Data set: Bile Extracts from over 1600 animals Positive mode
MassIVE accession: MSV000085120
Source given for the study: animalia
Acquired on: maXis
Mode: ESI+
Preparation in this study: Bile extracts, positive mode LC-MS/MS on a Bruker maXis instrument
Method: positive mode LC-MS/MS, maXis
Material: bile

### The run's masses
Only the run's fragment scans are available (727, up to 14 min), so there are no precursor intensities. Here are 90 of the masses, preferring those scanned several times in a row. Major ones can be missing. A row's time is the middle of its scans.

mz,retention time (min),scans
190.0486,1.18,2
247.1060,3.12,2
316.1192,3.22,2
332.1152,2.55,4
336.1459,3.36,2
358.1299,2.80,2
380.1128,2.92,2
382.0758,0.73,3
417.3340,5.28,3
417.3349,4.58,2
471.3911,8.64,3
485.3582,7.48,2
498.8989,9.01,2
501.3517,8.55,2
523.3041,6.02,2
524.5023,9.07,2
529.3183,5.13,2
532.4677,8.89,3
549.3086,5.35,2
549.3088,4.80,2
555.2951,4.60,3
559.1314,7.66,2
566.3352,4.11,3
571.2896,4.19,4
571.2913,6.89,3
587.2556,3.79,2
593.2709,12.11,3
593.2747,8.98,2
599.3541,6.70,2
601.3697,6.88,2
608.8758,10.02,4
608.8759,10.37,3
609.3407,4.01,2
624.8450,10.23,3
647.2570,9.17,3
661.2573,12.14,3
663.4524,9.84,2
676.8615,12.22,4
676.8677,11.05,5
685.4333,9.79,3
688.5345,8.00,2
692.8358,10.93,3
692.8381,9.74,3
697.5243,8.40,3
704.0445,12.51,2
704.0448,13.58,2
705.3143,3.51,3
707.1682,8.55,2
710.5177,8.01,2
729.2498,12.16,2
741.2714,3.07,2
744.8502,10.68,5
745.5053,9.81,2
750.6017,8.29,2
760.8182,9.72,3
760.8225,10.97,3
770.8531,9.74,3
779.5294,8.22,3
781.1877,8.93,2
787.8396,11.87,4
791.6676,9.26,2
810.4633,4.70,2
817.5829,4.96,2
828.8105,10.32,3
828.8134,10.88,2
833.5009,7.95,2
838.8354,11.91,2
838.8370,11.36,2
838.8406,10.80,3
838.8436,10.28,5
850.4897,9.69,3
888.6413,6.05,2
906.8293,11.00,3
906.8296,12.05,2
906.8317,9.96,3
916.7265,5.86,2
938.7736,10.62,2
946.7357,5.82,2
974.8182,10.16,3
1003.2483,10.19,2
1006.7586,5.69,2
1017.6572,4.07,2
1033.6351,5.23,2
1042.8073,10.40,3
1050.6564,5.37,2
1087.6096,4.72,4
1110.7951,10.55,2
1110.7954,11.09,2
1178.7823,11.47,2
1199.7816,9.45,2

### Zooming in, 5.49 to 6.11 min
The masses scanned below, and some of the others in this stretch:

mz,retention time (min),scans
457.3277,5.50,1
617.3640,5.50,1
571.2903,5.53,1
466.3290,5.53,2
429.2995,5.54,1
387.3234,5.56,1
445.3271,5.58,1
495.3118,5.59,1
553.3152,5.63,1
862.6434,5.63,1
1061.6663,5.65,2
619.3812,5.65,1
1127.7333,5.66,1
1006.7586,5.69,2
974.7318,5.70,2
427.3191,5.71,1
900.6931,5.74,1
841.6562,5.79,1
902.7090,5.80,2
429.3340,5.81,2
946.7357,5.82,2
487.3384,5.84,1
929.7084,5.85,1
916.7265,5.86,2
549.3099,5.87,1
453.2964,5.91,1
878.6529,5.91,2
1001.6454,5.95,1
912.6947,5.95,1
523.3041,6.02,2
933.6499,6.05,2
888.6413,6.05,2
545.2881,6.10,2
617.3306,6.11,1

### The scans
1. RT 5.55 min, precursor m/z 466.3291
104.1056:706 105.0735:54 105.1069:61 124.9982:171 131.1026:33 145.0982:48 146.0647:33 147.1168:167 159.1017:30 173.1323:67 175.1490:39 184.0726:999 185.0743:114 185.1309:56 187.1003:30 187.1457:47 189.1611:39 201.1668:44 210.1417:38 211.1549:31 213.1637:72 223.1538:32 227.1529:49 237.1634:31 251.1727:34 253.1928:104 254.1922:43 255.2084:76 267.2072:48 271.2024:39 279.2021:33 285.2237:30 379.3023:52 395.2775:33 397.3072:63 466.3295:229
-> Peaks explained: 255.2084 C19H27+, 213.1637 C16H21+, 184.0726 C5H15NO4P+, 147.1168 C11H15+, 124.9982 C2H6O4P+, 104.1056 C5H14NO+. A weak lead: LPC O-15:1, C23H48NO6P, [M+H]+. (p = 0.56)

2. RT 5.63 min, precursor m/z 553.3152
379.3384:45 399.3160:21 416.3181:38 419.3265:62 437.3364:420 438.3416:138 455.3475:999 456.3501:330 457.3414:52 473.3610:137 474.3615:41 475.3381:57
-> Assigned ions: 475.3381 C27H48NaO5+, 473.3610 C28H50NaO4+, 455.3475 C28H48NaO3+. C28H50NaO7S+; most likely C28H50O7S as [M+Na]+. No structure assigned. (p = 0.96) Class: Steroids and steroid derivatives.

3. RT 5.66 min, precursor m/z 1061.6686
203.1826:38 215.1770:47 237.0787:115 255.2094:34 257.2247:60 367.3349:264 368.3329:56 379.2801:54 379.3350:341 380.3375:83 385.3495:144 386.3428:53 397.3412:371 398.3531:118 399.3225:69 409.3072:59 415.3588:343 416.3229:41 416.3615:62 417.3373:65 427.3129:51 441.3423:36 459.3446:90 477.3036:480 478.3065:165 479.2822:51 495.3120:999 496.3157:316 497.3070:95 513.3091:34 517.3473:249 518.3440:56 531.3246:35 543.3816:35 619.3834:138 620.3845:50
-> C56H101O14S2+; most likely C28H50O7S as [2M+H]+. No structure assigned. This ion alone may not settle the call. (p = 0.74)

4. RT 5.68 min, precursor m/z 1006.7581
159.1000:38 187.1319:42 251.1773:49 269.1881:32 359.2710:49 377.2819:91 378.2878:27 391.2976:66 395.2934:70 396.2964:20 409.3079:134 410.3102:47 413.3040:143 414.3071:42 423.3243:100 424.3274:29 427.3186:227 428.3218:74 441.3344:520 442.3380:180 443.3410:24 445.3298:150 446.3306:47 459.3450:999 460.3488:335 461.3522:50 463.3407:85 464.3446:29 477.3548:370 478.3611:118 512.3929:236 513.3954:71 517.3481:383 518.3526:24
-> C58H104NO12+; most likely C29H50O6 as [2M+NH4]+. No structure assigned. (p = 0.86) Class: Steroids and steroid derivatives. This ion alone may not settle the call.

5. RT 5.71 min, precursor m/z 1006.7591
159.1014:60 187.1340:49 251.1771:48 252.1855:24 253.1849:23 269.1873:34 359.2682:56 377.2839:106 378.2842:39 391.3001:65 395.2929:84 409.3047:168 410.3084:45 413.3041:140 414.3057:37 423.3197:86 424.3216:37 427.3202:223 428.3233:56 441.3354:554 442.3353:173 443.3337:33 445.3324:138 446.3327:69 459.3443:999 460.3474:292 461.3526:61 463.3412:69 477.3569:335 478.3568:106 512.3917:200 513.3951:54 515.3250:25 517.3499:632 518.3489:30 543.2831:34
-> C58H104NO12+; most likely C29H50O6 as [2M+NH4]+. No structure assigned. This ion alone may not settle the call. (p = 0.79)

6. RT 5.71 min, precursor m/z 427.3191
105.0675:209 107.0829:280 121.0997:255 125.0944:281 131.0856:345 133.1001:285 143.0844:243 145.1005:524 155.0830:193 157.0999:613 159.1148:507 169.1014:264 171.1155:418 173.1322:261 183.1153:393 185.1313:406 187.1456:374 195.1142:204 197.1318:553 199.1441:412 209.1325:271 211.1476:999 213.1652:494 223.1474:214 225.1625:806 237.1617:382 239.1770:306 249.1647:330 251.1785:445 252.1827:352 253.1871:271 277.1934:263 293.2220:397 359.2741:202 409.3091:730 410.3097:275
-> Peaks explained: 409.3091 C28H41O2+, 225.1625 C17H21+, 211.1476 C16H19+, 157.0999 C12H13+. Composition C28H43O3+; not identified further. (p = 0.99) Class: Steroids and steroid derivatives.

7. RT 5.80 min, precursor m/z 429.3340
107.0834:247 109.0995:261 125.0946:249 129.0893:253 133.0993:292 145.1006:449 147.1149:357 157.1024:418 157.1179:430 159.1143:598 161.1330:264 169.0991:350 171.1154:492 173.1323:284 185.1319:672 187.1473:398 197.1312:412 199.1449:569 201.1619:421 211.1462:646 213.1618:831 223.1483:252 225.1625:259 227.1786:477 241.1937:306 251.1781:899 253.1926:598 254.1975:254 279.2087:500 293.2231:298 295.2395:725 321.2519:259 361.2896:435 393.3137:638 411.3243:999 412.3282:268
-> Assigned product ions: 411.3243 C28H43O2+, 213.1618 C16H21+. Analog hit: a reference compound | CC(CO)C(O)CCC(C)C1CCC2C3C(O)CC4CC(O)CCC4(C)C3CC(O)C12C | [M+H-2H2O]+ | delta +12.0000 | +C. Ion formula C28H45O3+. Treat the relationship as a lead only.

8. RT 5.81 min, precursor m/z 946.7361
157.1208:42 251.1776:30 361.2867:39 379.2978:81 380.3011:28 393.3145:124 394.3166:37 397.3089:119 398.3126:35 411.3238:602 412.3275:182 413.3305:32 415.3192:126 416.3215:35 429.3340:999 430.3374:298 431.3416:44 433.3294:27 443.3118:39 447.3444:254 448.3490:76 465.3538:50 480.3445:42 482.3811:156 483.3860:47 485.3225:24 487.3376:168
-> C56H100NO10+; most likely C28H48O5 as [2M+NH4]+. No structure assigned. (p = 0.89) Class: Steroids and steroid derivatives. This ion alone may not settle the call.

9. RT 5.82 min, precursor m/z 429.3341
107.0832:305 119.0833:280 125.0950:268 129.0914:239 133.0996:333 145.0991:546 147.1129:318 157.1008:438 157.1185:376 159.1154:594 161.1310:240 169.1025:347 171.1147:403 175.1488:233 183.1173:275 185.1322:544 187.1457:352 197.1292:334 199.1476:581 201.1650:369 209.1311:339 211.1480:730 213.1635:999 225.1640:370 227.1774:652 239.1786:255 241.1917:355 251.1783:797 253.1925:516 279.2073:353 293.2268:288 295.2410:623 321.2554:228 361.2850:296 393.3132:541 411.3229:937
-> Comes out with scan 8, and the two masses fit one molecule, C28H48O5, as [2M+NH4]+ there and [M+H-2H2O]+ here. That would make the ion C28H45O3+.

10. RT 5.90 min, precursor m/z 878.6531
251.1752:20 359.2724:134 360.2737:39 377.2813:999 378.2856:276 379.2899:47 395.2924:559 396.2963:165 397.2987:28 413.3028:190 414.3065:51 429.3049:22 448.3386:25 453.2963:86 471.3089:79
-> [2M+NH4]+ of C27H42O4; best candidate, uncertain: CC(CCCC(C)C1CCC2C3C(O)CC4=CC(=O)CCC4(C)C3CCC12C)C(=O)O. (p = 0.68) Class: Steroids and steroid derivatives. This ion alone may not settle the call.

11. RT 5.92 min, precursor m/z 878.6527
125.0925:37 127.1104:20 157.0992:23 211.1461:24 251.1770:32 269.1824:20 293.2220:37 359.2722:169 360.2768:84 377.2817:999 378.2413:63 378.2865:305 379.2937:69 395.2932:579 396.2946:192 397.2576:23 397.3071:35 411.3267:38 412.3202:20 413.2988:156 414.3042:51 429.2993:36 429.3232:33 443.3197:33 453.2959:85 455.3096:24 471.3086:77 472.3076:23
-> Likely CC(CCCC(C)C1CCC2C3C(O)CC4=CC(=O)CCC4(C)C3CCC12C)C(=O)O (C27H42O4, [2M+NH4]+). (p = 0.71) Class: Steroids and steroid derivatives. This ion alone may not settle the call.

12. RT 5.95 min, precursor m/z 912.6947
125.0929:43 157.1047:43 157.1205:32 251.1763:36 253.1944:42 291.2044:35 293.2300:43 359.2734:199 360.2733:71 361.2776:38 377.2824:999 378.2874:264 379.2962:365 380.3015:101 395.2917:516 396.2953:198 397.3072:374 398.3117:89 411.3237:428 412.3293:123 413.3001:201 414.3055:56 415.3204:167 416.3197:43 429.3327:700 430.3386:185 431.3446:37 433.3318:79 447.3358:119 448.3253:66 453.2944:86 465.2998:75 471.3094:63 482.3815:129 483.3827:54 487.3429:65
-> Best ion formula, uncertain: C54H94N3O8+. This ion alone may not settle the call. (p = 0.70)

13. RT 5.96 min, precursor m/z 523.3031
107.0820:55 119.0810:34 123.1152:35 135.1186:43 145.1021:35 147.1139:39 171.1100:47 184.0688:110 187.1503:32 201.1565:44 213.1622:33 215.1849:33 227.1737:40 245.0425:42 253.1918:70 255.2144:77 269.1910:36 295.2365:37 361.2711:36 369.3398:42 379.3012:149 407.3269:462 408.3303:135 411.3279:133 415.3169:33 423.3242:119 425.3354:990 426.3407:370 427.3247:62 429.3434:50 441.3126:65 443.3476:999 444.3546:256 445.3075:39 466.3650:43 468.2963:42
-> Assigned ions: 443.3476 C27H48NaO3+, 425.3354 C27H46NaO2+, 255.2144 C16H31S+. C27H48NaO6S+; most likely C27H48O6S as [M+Na]+. No structure assigned. (p = 0.94). Class: Steroids and steroid derivatives.
Possible structures for C27H48O6S [M+Na]+ (probability):
  CC(C)CCCC(C)C1CCC2C3C(O)CC4CC(OS(=O)(=O)O)CCC4(C)C3CC(O)C12C (in silico) (11%)
  CC(C)CCCC(C)C1CCC2C3CC(O)C4(O)CC(OS(=O)(=O)O)CCC4(C)C3CCC12C (5%)
  other (84%)

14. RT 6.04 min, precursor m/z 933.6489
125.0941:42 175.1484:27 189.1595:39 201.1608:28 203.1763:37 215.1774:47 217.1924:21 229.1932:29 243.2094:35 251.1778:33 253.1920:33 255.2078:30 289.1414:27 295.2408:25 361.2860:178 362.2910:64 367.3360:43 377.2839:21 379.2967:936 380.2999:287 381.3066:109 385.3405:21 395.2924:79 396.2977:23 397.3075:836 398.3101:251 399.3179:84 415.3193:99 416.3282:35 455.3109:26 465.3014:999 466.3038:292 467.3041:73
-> Best ion formula, uncertain: C55H90NaO10+. This ion alone may not settle the call. (p = 0.53)

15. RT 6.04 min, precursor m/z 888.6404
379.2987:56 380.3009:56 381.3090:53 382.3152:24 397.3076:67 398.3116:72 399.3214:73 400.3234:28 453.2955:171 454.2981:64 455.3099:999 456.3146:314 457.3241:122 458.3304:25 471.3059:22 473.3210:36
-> Best ion formula, uncertain: C54H88NaO8+. The selected precursor is its M+1 isotope peak. (p = 0.85)

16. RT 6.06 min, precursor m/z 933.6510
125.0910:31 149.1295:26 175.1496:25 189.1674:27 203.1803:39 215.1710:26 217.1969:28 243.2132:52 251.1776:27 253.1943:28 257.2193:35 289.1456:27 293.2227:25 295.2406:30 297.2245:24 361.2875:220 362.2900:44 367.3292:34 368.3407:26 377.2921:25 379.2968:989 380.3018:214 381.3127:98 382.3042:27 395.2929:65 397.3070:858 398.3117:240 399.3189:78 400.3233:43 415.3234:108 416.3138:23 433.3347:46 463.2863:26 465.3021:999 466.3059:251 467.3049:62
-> Composition C54H95KNaO8+; not identified further. This ion alone may not settle the call. (p = 0.92)

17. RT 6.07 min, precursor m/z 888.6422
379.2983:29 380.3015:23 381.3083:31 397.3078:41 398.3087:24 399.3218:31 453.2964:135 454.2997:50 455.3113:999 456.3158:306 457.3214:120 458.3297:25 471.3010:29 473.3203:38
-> Best ion formula, uncertain: C54H88NaO8+. The selected precursor is its M+1 isotope peak. (p = 0.86)

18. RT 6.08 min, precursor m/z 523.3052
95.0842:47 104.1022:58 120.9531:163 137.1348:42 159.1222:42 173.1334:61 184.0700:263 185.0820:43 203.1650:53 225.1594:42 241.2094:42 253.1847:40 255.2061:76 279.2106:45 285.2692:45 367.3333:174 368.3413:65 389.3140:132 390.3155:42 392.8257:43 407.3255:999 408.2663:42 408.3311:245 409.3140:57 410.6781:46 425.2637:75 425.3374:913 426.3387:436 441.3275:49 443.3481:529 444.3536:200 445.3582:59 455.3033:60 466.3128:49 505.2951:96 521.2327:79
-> Losses from the precursor: SO3 to 443.3481. Fragment formulas: 505.2951 C27H46NaO5S+, 443.3481 C27H48NaO3+, 425.3374 C27H46NaO2+, 173.1334 C13H17+. C27H48NaO6S+; most likely C27H48O6S as [M+Na]+. No structure assigned. Much of the strong signal is not assigned to this ion.

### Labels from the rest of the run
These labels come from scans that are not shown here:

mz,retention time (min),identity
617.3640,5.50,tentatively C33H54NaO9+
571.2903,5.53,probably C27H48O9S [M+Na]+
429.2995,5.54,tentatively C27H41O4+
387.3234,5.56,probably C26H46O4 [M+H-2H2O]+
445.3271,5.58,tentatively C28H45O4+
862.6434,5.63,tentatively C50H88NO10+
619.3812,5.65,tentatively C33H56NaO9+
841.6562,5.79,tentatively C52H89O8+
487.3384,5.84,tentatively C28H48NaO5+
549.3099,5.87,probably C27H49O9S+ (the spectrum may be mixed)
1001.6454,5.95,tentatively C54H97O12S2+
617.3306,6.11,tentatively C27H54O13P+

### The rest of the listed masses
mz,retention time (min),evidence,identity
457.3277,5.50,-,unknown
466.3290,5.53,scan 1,"tentatively LPC O-15:1, C23H48NO6P [M+H]+"
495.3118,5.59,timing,probably [M+H-2H2O]+ of the molecule that gives 1061.6663 (C28H50O7S)
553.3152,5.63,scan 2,probably C28H50O7S [M+Na]+
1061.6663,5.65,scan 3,probably C28H50O7S [2M+H]+
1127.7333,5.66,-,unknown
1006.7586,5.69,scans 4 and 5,probably C29H50O6 [2M+NH4]+
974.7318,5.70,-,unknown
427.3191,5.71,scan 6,C28H43O3+
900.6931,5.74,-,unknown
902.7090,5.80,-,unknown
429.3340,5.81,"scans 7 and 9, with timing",probably [M+H-2H2O]+ of the molecule that gives 946.7357 (C28H48O5)
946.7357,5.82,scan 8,probably C28H48O5 [2M+NH4]+
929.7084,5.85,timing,probably [2M+H]+ of the molecule that gives 946.7357 (C28H48O5)
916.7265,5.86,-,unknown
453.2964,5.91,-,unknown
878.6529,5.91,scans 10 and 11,"likely CC(CCCC(C)C1CCC2C3C(O)CC4=CC(=O)CCC4(C)C3CCC12C)C(=O)O, C27H42O4 [2M+NH4]+"
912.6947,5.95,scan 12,tentatively C54H94N3O8+
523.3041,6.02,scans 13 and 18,probably C27H48O6S [M+Na]+
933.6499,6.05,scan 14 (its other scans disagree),tentatively C55H90NaO10+
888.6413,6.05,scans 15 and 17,perhaps an isotope peak of C54H88NaO8+
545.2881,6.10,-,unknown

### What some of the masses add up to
- At 5.65 min, 2 masses probably come from one molecule, C28H50O7S: 1061.6663 [2M+H]+ and 495.3118 [M+H-2H2O]+.
- At 5.82 min, 3 masses probably come from one molecule, C28H48O5: 946.7357 [2M+NH4]+, 429.3340 [M+H-2H2O]+ and 929.7084 [2M+H]+.